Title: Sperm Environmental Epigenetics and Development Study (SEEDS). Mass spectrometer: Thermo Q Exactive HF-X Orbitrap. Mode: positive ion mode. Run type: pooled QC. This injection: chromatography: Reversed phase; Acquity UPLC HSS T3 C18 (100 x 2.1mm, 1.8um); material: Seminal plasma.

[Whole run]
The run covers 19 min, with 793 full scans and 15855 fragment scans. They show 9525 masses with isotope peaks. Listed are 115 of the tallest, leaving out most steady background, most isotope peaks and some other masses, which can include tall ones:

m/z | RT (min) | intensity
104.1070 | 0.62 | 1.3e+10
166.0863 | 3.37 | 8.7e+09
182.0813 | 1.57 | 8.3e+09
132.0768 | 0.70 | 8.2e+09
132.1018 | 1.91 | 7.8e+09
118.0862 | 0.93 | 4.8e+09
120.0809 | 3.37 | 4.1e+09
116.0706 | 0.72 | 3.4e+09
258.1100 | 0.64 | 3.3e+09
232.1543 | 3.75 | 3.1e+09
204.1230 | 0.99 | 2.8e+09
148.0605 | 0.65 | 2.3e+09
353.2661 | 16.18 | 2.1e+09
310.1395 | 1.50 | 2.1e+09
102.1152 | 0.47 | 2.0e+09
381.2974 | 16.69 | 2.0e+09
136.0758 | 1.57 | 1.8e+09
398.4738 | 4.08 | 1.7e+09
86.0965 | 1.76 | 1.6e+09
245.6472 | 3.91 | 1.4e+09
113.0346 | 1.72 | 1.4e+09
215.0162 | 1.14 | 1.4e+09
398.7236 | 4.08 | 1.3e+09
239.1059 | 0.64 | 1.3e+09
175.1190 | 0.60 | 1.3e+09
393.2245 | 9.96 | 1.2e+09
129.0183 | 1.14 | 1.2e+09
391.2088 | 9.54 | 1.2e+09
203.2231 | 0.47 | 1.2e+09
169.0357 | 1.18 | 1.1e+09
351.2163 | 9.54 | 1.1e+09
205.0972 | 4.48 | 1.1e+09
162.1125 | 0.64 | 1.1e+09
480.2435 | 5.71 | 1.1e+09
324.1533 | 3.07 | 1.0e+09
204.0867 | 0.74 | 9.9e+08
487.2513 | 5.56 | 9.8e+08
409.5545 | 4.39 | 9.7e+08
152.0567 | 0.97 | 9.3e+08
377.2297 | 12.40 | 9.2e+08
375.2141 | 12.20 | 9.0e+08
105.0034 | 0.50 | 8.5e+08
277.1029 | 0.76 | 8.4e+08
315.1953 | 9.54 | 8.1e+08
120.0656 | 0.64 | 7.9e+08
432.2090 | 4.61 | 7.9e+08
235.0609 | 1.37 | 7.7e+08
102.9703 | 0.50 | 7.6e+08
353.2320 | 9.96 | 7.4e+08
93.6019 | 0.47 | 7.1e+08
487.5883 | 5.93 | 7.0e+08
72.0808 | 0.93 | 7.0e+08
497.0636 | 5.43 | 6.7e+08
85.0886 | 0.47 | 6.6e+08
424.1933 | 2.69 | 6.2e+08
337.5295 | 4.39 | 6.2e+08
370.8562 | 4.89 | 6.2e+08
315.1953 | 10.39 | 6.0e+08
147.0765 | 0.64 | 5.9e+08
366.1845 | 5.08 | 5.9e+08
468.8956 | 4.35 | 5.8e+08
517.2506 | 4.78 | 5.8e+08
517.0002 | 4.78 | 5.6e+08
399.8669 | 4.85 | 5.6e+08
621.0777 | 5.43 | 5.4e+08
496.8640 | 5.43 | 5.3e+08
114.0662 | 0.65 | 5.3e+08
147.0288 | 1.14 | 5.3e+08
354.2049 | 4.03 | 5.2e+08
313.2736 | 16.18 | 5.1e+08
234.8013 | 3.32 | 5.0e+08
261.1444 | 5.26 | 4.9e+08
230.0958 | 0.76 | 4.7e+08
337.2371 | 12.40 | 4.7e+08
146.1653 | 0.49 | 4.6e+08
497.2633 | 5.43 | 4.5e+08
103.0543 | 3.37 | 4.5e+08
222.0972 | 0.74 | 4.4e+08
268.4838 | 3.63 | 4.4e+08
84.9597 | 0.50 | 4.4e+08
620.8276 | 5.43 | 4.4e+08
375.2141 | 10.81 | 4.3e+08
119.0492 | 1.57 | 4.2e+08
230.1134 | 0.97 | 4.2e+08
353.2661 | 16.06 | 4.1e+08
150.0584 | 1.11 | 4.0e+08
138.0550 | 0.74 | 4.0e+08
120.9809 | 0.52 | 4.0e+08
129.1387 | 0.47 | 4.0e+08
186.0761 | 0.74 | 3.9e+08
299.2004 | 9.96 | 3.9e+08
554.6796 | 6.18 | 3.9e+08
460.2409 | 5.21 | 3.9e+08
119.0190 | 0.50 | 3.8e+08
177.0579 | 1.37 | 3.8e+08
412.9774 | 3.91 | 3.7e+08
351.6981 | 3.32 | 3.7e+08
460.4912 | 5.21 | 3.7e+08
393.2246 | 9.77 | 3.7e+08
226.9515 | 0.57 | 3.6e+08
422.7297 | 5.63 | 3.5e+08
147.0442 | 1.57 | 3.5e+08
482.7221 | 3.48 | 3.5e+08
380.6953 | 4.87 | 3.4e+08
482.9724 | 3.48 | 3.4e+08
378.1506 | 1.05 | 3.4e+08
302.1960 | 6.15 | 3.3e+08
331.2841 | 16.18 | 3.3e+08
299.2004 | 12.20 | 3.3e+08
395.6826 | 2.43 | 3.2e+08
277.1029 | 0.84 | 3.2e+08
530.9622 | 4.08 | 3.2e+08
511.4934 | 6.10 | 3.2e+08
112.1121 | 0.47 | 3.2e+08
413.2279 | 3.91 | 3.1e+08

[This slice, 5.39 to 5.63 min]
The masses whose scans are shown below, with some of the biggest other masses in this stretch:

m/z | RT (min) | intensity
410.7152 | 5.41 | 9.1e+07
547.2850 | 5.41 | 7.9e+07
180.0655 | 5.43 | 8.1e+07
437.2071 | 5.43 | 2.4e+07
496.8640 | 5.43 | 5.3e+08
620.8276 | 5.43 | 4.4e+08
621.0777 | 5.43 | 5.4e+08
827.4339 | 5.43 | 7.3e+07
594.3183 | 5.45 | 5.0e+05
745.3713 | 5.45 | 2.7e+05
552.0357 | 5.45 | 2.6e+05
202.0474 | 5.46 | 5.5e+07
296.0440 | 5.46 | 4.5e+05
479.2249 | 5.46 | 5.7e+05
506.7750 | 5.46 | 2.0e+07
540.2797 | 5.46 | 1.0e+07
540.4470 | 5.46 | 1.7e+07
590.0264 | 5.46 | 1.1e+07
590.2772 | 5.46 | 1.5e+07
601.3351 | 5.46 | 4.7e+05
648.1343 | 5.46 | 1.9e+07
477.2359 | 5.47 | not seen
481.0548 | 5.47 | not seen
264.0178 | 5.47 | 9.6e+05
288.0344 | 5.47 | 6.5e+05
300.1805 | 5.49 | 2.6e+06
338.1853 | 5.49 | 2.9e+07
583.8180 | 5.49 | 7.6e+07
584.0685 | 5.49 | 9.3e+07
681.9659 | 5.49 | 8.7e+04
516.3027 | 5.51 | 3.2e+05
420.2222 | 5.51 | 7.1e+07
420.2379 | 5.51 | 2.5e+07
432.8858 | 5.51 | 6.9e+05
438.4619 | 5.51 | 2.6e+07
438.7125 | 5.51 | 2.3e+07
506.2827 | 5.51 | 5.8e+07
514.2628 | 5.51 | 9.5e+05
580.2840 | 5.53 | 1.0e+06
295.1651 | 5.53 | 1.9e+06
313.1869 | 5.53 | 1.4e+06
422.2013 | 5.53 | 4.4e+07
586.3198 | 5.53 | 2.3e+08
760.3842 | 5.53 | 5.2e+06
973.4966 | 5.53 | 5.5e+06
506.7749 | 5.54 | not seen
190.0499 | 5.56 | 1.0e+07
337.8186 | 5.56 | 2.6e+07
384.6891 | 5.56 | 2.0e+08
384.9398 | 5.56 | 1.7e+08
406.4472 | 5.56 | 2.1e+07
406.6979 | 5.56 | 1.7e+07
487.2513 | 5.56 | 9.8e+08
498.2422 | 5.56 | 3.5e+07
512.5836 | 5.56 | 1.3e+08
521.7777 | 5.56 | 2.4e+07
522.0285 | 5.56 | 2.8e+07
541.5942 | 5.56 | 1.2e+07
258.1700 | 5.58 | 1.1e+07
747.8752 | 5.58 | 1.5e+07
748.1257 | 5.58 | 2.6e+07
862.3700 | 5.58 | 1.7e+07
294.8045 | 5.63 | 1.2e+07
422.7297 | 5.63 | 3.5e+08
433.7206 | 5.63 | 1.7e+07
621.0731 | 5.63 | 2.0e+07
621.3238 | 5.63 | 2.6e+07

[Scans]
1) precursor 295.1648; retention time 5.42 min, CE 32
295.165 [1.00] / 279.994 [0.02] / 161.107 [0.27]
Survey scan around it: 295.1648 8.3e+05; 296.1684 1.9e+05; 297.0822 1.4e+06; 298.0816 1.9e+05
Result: Ion formula probably C15H23N2O4+. Estimated probability 0.54.
Peaks:
295.165 = C15H23N2O4+ (precursor)
161.107 = C10H13N2+

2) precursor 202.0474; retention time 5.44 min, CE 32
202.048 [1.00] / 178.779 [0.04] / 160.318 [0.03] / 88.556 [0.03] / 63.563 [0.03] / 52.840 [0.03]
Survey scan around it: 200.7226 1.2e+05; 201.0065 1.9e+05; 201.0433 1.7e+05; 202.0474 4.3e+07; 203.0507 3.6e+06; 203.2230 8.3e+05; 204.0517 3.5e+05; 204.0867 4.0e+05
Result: Composition C9H9NNaO3+; not identified further. Another ion of the same compound would help confirm this.

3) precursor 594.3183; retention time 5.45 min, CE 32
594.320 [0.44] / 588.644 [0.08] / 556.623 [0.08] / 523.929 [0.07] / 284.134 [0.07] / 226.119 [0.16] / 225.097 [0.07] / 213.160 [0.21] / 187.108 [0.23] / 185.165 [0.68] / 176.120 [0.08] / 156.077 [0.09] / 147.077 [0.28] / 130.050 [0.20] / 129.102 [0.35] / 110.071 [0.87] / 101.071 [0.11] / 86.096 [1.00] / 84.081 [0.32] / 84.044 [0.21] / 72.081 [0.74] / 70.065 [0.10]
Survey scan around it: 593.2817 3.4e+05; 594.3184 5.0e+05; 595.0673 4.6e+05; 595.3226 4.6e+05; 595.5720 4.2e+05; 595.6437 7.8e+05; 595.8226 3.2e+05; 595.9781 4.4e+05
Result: Small ions: 156.077 C6H10N3O2+, 147.077 C5H11N2O3+, 130.050 C5H8NO3+, 129.102 C6H13N2O+, 110.071 C5H8N3+, 101.071 C4H9N2O+, 86.096 C5H12N+, 84.081 C5H10N+, 84.044 C4H6NO+, 72.081 C4H10N+, 70.065 C4H8N+. Often a marker: 110.071 (histidine immonium), 86.096 (leucine or isoleucine immonium), 84.081 (lysine or pipecolate immonium); isomers are possible. No formula scored well. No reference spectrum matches. The spectrum may be mixed.

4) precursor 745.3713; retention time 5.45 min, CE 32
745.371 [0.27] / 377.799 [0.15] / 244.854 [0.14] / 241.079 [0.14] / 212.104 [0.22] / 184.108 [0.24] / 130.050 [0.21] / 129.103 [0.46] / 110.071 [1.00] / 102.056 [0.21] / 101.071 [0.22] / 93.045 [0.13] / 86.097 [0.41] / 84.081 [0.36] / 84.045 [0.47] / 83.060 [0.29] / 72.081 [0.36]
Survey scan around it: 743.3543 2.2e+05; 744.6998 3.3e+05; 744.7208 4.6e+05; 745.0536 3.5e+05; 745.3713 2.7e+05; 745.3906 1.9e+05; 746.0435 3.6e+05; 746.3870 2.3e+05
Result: Small ions: 130.050 C5H8NO3+, 129.103 C6H13N2O+, 110.071 C5H8N3+, 102.056 C4H8NO2+, 101.071 C4H9N2O+, 93.045 C5H5N2+, 86.097 C5H12N+, 84.081 C5H10N+, 84.045 C4H6NO+, 83.060 C4H7N2+, 72.081 C4H10N+. Often a marker: 110.071 (histidine immonium), 86.097 (leucine or isoleucine immonium), 84.081 (lysine or pipecolate immonium); isomers are possible. Tentative formulas, best first: C30H57N4O17+ 0.17. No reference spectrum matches. The spectrum may be mixed.

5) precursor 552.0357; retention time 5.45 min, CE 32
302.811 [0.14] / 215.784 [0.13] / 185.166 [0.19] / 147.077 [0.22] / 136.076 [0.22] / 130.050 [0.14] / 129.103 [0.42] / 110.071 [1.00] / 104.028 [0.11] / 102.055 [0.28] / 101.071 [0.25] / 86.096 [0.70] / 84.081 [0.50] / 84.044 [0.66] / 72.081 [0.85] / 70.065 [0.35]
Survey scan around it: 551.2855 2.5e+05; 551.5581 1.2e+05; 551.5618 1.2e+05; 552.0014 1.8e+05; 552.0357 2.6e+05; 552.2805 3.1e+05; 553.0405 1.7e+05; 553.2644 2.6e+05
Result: Small ions: 147.077 C5H11N2O3+, 136.076 C8H10NO+, 130.050 C5H8NO3+, 110.071 C5H8N3+, 102.055 C4H8NO2+, 101.071 C4H9N2O+, 86.096 C5H12N+, 84.081 C5H10N+, 84.044 C4H6NO+, 72.081 C4H10N+, 70.065 C4H8N+. Often a marker: 136.076 (tyrosine immonium), 110.071 (histidine immonium), 86.096 (leucine or isoleucine immonium); isomers are possible. No formula scored well. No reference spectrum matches. The spectrum may be mixed.

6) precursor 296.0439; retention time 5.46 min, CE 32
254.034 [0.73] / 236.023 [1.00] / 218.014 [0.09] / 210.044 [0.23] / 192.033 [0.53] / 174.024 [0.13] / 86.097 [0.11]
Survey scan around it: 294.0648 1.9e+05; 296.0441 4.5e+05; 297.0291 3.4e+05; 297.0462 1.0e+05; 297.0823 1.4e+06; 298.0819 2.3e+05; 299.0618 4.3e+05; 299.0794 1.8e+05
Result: Losses from the precursor: C2H2O to 254.034, C2H4O2 to 236.023, C3H2O3 to 210.044. Small ions: 86.097 C5H12N+. No formula scored well. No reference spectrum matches.

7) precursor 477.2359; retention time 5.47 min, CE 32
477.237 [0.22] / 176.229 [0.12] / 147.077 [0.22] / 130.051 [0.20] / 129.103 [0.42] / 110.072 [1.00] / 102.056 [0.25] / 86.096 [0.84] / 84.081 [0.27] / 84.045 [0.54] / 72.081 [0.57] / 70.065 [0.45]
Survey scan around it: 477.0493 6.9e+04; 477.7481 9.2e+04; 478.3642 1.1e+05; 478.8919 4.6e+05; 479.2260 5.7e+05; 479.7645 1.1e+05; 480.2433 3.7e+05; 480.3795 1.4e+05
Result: Composition C20H37N4O7S+; not identified further. Estimated probability 0.99.
Peaks:
477.237 = C20H37N4O7S+ (precursor)
147.077 = C5H11N2O3+
130.051 = C5H8NO3+
129.103 = C6H13N2O+
110.072 = C5H8N3+
102.056 = C4H8NO2+
86.096 = C5H12N+
84.081 = C5H10N+
84.045 = C4H6NO+
72.081 = C4H10N+
70.065 = C4H8N+

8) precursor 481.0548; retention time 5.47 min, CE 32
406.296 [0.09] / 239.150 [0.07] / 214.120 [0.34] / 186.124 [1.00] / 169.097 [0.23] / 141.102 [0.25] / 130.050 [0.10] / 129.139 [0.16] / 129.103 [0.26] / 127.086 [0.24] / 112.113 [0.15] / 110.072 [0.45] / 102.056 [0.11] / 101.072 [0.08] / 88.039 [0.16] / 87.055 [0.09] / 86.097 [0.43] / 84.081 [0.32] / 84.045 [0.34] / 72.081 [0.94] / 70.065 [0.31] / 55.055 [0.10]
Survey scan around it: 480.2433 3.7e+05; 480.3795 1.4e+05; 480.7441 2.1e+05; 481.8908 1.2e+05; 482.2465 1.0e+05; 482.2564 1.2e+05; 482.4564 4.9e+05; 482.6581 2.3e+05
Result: Small ions: 169.097 C8H13N2O2+, 130.050 C5H8NO3+, 129.139 C7H17N2+, 129.103 C6H13N2O+, 127.086 C6H11N2O+, 112.113 C7H14N+, 110.072 C5H8N3+, 88.039 C3H6NO2+, 87.055 C3H7N2O+, 86.097 C5H12N+, 84.081 C5H10N+, 84.045 C4H6NO+, 72.081 C4H10N+, 70.065 C4H8N+. Often a marker: 110.072 (histidine immonium), 86.097 (leucine or isoleucine immonium), 84.081 (lysine or pipecolate immonium); isomers are possible. No formula scored well. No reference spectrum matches.

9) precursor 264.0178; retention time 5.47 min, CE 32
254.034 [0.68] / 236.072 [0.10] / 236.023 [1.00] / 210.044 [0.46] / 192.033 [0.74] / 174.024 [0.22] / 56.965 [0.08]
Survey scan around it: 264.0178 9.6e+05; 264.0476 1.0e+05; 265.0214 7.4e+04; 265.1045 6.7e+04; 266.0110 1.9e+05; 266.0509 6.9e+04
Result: Likely calcium adduct ion: CaC10H10NO5+. Estimated probability 0.86.

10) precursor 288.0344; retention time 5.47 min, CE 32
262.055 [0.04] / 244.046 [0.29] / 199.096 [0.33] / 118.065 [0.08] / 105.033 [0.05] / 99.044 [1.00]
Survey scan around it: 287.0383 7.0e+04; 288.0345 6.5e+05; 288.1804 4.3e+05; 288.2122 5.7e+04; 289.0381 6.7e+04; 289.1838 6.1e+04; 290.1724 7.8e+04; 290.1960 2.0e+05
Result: Losses from the precursor: CO2 to 244.046. Small ions: 118.065 C8H8N+, 99.044 C5H7O2+. No formula scored well. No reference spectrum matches.

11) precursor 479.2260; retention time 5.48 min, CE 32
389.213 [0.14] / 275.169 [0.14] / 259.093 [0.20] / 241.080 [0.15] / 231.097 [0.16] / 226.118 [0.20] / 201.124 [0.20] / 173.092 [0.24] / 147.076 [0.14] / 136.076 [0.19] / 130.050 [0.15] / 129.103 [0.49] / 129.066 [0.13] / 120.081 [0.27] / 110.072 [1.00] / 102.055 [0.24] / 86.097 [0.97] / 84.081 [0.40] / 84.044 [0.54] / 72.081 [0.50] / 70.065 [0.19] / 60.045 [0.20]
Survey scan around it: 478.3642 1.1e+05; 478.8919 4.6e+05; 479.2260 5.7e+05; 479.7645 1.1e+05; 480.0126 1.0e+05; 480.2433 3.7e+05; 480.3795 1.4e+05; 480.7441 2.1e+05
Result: Small ions: 173.092 C7H13N2O3+, 147.076 C5H11N2O3+, 136.076 C8H10NO+, 130.050 C5H8NO3+, 129.103 C6H13N2O+, 129.066 C5H9N2O2+, 120.081 C8H10N+, 110.072 C5H8N3+, 102.055 C4H8NO2+, 86.097 C5H12N+, 84.081 C5H10N+, 84.044 C4H6NO+, 72.081 C4H10N+, 70.065 C4H8N+, 60.045 C2H6NO+. Often a marker: 136.076 (tyrosine immonium), 120.081 (phenylalanine immonium), 110.072 (histidine immonium); isomers are possible. Tentative formulas, best first: C24H32N4NaO5+ 0.10. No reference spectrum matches. The spectrum may be mixed.

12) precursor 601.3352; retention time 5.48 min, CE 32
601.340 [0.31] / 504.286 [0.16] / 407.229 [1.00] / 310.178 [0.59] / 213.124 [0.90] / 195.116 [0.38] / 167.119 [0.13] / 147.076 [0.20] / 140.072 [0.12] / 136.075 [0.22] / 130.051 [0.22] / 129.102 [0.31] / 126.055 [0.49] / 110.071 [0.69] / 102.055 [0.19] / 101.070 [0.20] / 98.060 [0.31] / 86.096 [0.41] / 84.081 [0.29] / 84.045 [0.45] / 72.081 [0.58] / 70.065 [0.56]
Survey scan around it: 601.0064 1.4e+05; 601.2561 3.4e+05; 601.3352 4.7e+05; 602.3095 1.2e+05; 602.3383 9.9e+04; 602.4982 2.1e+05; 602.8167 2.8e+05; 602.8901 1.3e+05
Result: [M+H]+ of C30H44N6O7; a weak lead is O=C(O)C1CCCN1C(=O)C1CCCN1C(=O)C1CCCN1C(=O)C1CCCN1C(=O)C1CCCN1C(=O)C1CCCN1 or something close to it. A better scan would help confirm this. Estimated probability 0.70. The spectrum may be mixed.
Peaks:
601.340 = C30H45N6O7+ (precursor)
504.286 = C28H36N6O3+•
407.229 = C20H31N4O5+
213.124 = C10H17N2O3+
195.116 = C15H15+
147.076 = C5H11N2O3+
140.072 = C7H10NO2+
136.075 = C6H8N4+•
130.051 = C5H8NO3+
129.102 = C6H13N2O+
126.055 = C6H8NO2+
110.071 = C5H8N3+
102.055 = C4H8NO2+
101.070 = C4H9N2O+
98.060 = C5H8NO+
86.096 = C5H12N+
84.081 = C5H10N+
84.045 = C4H6NO+
72.081 = C4H10N+
70.065 = C4H8N+

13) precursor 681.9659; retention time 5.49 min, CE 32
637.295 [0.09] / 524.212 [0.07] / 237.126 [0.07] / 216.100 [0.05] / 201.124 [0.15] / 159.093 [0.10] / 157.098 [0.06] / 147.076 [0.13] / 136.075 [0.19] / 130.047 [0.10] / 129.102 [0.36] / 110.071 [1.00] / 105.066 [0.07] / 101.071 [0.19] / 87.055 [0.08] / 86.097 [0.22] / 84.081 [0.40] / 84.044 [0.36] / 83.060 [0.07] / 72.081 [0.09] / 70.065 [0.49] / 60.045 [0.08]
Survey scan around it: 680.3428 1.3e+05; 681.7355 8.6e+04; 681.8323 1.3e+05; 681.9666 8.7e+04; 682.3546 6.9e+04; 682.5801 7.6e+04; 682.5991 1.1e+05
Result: Small ions: 147.076 C5H11N2O3+, 129.102 C6H13N2O+, 110.071 C5H8N3+, 105.066 C3H9N2O2+, 101.071 C4H9N2O+, 87.055 C3H7N2O+, 86.097 C5H12N+, 84.081 C5H10N+, 84.044 C4H6NO+, 83.060 C4H7N2+, 72.081 C4H10N+, 70.065 C4H8N+, 60.045 C2H6NO+. Often a marker: 110.071 (histidine immonium), 86.097 (leucine or isoleucine immonium), 84.081 (lysine or pipecolate immonium); isomers are possible. No formula scored well. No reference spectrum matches. The spectrum may be mixed.

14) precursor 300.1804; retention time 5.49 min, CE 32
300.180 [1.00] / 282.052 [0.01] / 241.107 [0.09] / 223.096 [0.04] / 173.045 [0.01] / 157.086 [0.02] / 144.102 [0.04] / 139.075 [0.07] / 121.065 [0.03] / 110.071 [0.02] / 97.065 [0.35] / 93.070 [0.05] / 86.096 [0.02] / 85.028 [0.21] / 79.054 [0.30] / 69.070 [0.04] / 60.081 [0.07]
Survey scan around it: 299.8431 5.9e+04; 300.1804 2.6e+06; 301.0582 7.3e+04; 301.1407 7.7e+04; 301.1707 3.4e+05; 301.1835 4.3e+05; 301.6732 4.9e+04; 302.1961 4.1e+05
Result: Fragments are those of a acylcarnitine. Mass fits CAR 8:2;O, C15H25NO5, as [M+H]+.
Peaks:
300.180 = C15H26NO5+ (precursor)
241.107 = C12H17O5+ loss of C3H9N
223.096 = C12H15O4+
173.045 = C7H9O5+
157.086 = C8H13O3+
144.102 = C7H14NO2+
139.075 = C8H11O2+
121.065 = C8H9O+
97.065 = C6H9O+
93.070 = C7H9+
86.096 = C5H12N+
85.028 = C4H5O2+
79.054 = C6H7+
69.070 = C5H9+
60.081 = C3H10N+

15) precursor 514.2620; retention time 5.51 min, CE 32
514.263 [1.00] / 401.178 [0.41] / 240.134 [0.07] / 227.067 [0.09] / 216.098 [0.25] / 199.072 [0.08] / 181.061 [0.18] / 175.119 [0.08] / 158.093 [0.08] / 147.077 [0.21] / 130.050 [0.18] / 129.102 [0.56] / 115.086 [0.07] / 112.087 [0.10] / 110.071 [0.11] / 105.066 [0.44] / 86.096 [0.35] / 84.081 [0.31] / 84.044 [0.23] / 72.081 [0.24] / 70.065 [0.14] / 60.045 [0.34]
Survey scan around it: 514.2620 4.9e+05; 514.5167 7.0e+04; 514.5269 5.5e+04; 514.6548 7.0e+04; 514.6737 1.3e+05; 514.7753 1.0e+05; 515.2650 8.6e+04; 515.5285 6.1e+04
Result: Composition C21H36N7O8+; not identified further. Another ion of the same compound would help confirm this. Estimated probability 0.97.
Peaks:
514.263 = C21H36N7O8+ (precursor)
401.178 = C15H25N6O7+
240.134 = C11H18N3O3+
216.098 = C8H14N3O4+
181.061 = C8H9N2O3+
175.119 = C6H15N4O2+
158.093 = C6H12N3O2+
147.077 = C5H11N2O3+
130.050 = C5H8NO3+
129.102 = C6H13N2O+
115.086 = C5H11N2O+
112.087 = C5H10N3+
110.071 = C5H8N3+
105.066 = C3H9N2O2+
86.096 = C5H12N+
84.081 = C5H10N+
84.044 = C4H6NO+
72.081 = C4H10N+
70.065 = C4H8N+
60.045 = C2H6NO+

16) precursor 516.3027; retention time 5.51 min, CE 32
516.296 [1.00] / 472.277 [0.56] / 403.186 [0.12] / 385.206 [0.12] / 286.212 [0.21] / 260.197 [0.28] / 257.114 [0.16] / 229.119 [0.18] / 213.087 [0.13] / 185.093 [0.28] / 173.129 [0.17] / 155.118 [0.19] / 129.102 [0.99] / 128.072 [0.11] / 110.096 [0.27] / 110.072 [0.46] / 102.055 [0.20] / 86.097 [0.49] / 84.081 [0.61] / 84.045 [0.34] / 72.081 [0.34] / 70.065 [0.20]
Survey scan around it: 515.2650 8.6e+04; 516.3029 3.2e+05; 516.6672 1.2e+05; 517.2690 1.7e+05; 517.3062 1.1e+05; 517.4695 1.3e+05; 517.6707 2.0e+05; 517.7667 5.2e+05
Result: Small ions: 173.129 C8H17N2O2+, 155.118 C8H15N2O+, 129.102 C6H13N2O+, 110.096 C7H12N+, 110.072 C5H8N3+, 102.055 C4H8NO2+, 86.097 C5H12N+, 84.081 C5H10N+, 84.045 C4H6NO+, 72.081 C4H10N+, 70.065 C4H8N+. Often a marker: 110.072 (histidine immonium), 86.097 (leucine or isoleucine immonium), 84.081 (lysine or pipecolate immonium); isomers are possible. Tentative formulas, best first: C23H42N5O8+ 0.34. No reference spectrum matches.

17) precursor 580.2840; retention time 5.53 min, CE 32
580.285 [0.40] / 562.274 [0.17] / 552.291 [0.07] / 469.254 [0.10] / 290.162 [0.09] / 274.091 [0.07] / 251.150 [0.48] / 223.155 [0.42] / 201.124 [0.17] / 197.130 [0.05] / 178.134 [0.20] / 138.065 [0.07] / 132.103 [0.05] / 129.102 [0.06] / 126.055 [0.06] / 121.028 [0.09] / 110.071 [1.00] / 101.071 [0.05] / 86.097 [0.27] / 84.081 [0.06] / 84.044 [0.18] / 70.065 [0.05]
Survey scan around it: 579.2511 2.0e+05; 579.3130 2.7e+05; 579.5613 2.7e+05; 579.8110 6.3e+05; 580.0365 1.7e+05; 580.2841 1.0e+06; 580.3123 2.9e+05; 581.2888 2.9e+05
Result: Ion C24H38N9O8+, likely [M+H]+ of C24H37N9O8; structure open. Estimated probability 0.93. Likely class: Carboxylic acids and derivatives.
Peaks:
580.285 = C24H38N9O8+ (precursor)
562.274 = C24H36N9O7+ loss of H2O
552.291 = C23H38N9O7+ loss of CO
223.155 = C11H19N4O+
201.124 = C9H17N2O3+
178.134 = C10H16N3+
138.065 = C6H8N3O+
132.103 = C6H14NO2+
129.102 = C6H13N2O+
126.055 = C6H8NO2+
121.028 = C7H5O2+
110.071 = C5H8N3+
101.071 = C4H9N2O+
86.097 = C5H12N+
84.081 = C5H10N+
84.044 = C4H6NO+
70.065 = C4H8N+

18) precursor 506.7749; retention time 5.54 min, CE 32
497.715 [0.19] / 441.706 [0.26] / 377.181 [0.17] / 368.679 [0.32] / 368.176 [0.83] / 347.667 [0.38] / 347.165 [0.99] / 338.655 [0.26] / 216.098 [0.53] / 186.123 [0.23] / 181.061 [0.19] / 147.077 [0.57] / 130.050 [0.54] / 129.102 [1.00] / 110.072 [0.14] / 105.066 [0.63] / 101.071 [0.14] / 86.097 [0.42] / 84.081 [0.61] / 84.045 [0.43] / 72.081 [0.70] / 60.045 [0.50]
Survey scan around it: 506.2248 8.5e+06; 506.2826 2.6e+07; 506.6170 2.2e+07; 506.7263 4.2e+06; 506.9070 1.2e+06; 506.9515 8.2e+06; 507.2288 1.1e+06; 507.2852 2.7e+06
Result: Small ions: 147.077 C5H11N2O3+, 130.050 C5H8NO3+, 129.102 C6H13N2O+, 110.072 C5H8N3+, 105.066 C3H9N2O2+, 101.071 C4H9N2O+, 86.097 C5H12N+, 84.081 C5H10N+, 84.045 C4H6NO+, 72.081 C4H10N+, 60.045 C2H6NO+. Often a marker: 86.097 (leucine or isoleucine immonium), 84.081 (lysine or pipecolate immonium), 84.045 (glutamate or glutamine fragment); isomers are possible. No formula scored well. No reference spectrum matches.

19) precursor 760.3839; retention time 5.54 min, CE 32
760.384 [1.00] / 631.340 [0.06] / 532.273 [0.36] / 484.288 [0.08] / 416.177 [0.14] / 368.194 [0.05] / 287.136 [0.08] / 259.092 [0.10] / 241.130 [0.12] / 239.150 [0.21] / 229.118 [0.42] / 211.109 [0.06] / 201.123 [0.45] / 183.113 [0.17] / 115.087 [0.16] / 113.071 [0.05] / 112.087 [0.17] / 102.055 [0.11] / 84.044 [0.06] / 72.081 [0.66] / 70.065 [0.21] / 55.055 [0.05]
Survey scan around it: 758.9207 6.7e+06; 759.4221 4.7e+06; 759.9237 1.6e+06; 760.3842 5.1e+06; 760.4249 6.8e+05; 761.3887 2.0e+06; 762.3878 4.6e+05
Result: Ion C31H54N9O13+, likely [M+H]+ of C31H53N9O13; structure open. Estimated probability 0.99.
Peaks:
760.384 = C31H54N9O13+ (precursor)
631.340 = C26H47N8O10+
259.092 = C10H15N2O6+
241.130 = C10H17N4O3+
239.150 = C11H19N4O2+
229.118 = C10H17N2O4+
211.109 = C10H15N2O3+
201.123 = C9H17N2O3+
183.113 = C9H15N2O2+
115.087 = C5H11N2O+
113.071 = C5H9N2O+
112.087 = C5H10N3+
102.055 = C4H8NO2+
84.044 = C4H6NO+
72.081 = C4H10N+
70.065 = C4H8N+
55.055 = C4H7+

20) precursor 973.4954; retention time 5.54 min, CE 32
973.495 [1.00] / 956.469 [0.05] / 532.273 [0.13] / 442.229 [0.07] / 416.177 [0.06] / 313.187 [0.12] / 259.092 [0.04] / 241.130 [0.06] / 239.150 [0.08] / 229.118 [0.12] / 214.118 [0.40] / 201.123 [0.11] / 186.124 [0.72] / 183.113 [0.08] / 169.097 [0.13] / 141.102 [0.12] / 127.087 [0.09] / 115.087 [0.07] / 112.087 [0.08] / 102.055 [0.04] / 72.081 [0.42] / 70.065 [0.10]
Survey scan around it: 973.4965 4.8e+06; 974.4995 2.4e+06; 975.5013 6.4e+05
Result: Ion C40H69N12O16+, likely [M+H]+ of C40H68N12O16; structure open. Estimated probability 0.93. Likely class: Polypeptides.
Peaks:
973.495 = C40H69N12O16+ (precursor)
956.469 = C40H66N11O16+ loss of NH3
259.092 = C10H15N2O6+
241.130 = C10H17N4O3+
229.118 = C10H17N2O4+
214.118 = C9H16N3O3+
201.123 = C9H17N2O3+
186.124 = C8H16N3O2+
183.113 = C9H15N2O2+
169.097 = C8H13N2O2+
141.102 = C7H13N2O+
127.087 = C6H11N2O+
115.087 = C5H11N2O+
112.087 = C5H10N3+
102.055 = C4H8NO2+
72.081 = C4H10N+
70.065 = C4H8N+

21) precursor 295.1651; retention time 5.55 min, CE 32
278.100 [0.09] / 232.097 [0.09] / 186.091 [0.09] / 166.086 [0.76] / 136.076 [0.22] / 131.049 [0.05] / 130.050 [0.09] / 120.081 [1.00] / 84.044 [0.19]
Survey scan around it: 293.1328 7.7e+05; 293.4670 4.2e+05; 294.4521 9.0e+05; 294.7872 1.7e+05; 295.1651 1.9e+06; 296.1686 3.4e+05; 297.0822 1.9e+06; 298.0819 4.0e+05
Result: Ion C15H23N2O4+, likely [M+H]+ of C15H22N2O4; structure open. Estimated probability 0.74. Likely class: Carboxylic acids and derivatives.
Peaks:
232.097 = C13H14NO3+
186.091 = C12H12NO+
166.086 = C9H12NO2+
136.076 = C8H10NO+
131.049 = C9H7O+
130.050 = C5H8NO3+
120.081 = C8H10N+
84.044 = C4H6NO+

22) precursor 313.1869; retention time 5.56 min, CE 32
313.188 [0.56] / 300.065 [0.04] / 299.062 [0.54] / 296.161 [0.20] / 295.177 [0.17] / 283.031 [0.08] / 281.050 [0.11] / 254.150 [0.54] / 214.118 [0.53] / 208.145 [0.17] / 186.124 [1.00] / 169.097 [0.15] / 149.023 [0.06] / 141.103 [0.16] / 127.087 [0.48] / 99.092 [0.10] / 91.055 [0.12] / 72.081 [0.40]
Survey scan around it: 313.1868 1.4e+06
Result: Comes out with scan 20, which has this ion among its fragments, so it may be a piece broken off in the ion source. From this scan alone: Losses from the precursor: NH3 to 296.161, H2O to 295.177. Small ions: 169.097 C8H13N2O2+, 141.103 C7H13N2O+, 127.087 C6H11N2O+, 99.092 C5H11N2+, 91.055 C7H7+, 72.081 C4H10N+. No formula scored well. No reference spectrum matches.

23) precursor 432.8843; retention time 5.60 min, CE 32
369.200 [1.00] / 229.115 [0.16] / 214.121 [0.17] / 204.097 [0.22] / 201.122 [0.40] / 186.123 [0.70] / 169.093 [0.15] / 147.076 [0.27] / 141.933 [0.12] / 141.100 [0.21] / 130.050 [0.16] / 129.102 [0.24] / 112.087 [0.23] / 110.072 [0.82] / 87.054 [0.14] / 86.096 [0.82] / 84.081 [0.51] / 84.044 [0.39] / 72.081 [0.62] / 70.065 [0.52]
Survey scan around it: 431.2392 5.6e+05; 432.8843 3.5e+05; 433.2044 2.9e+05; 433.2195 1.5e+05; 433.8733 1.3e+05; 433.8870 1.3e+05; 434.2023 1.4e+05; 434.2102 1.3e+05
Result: Small ions: 147.076 C5H11N2O3+, 130.050 C5H8NO3+, 112.087 C5H10N3+, 110.072 C5H8N3+, 86.096 C5H12N+, 84.081 C5H10N+, 84.044 C4H6NO+, 72.081 C4H10N+, 70.065 C4H8N+. Often a marker: 110.072 (histidine immonium), 86.096 (leucine or isoleucine immonium), 84.081 (lysine or pipecolate immonium); isomers are possible. No formula scored well. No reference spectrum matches. The spectrum may be mixed.

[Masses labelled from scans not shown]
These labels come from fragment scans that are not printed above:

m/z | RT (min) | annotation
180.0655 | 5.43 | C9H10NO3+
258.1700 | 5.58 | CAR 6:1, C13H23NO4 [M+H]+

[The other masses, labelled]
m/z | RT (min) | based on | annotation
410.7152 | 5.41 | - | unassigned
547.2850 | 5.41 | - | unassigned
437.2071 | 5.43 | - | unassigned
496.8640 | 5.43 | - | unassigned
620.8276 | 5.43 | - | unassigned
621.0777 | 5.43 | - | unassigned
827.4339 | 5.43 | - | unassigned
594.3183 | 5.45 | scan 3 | unassigned
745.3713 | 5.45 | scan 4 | unassigned
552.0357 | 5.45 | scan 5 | unassigned
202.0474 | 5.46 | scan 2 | probably C9H9NNaO3+
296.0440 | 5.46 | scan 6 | unassigned
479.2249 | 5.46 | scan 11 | unassigned
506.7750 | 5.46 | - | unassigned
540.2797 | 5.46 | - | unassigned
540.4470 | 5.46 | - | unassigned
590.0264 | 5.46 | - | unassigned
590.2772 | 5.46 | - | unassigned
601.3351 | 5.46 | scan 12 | tentatively O=C(O)C1CCCN1C(=O)C1CCCN1C(=O)C1CCCN1C(=O)C1CCCN1C(=O)C1CCCN1C(=O)C1CCCN1 or an isomer, C30H44N6O7 [M+H]+ (the spectrum may be mixed), usually a lab contaminant
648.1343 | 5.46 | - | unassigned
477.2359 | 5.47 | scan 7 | C20H37N4O7S+ (not in the survey scan, so doubtful)
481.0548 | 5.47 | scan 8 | unassigned
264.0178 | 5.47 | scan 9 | probably a calcium adduct ion
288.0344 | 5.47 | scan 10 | unassigned
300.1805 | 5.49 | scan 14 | CAR 8:2;O, C15H25NO5 [M+H]+
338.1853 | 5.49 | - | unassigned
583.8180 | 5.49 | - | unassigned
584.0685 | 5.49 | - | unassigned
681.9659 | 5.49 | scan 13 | unassigned
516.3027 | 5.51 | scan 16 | unassigned
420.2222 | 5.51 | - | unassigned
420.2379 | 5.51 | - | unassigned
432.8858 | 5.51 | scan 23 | unassigned
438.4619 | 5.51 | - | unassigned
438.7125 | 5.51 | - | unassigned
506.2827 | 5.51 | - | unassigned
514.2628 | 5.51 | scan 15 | probably C21H36N7O8+
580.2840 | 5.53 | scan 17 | probably C24H37N9O8 [M+H]+
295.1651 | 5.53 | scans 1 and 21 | probably C15H22N2O4 [M+H]+
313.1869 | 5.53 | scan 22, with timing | probably an in-source fragment of the molecule that gives 973.4966 (C40H68N12O16)
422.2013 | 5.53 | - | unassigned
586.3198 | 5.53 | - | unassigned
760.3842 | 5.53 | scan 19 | probably C31H53N9O13 [M+H]+
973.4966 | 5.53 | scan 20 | probably C40H68N12O16 [M+H]+
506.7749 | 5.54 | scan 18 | unassigned
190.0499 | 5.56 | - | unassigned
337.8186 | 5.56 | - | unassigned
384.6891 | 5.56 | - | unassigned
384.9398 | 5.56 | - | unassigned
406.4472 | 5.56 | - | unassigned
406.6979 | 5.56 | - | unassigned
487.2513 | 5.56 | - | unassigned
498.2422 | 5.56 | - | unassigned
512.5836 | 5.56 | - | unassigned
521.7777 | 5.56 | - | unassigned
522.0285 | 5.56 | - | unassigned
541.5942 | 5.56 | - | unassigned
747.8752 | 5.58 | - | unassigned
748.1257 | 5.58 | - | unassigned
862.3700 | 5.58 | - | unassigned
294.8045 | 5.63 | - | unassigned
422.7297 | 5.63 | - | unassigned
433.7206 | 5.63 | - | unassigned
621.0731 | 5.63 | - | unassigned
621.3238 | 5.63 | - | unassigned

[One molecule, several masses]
- At 5.53 min, 2 masses probably come from one molecule, C40H68N12O16: 973.4966 [M+H]+ and 313.1869 fragment.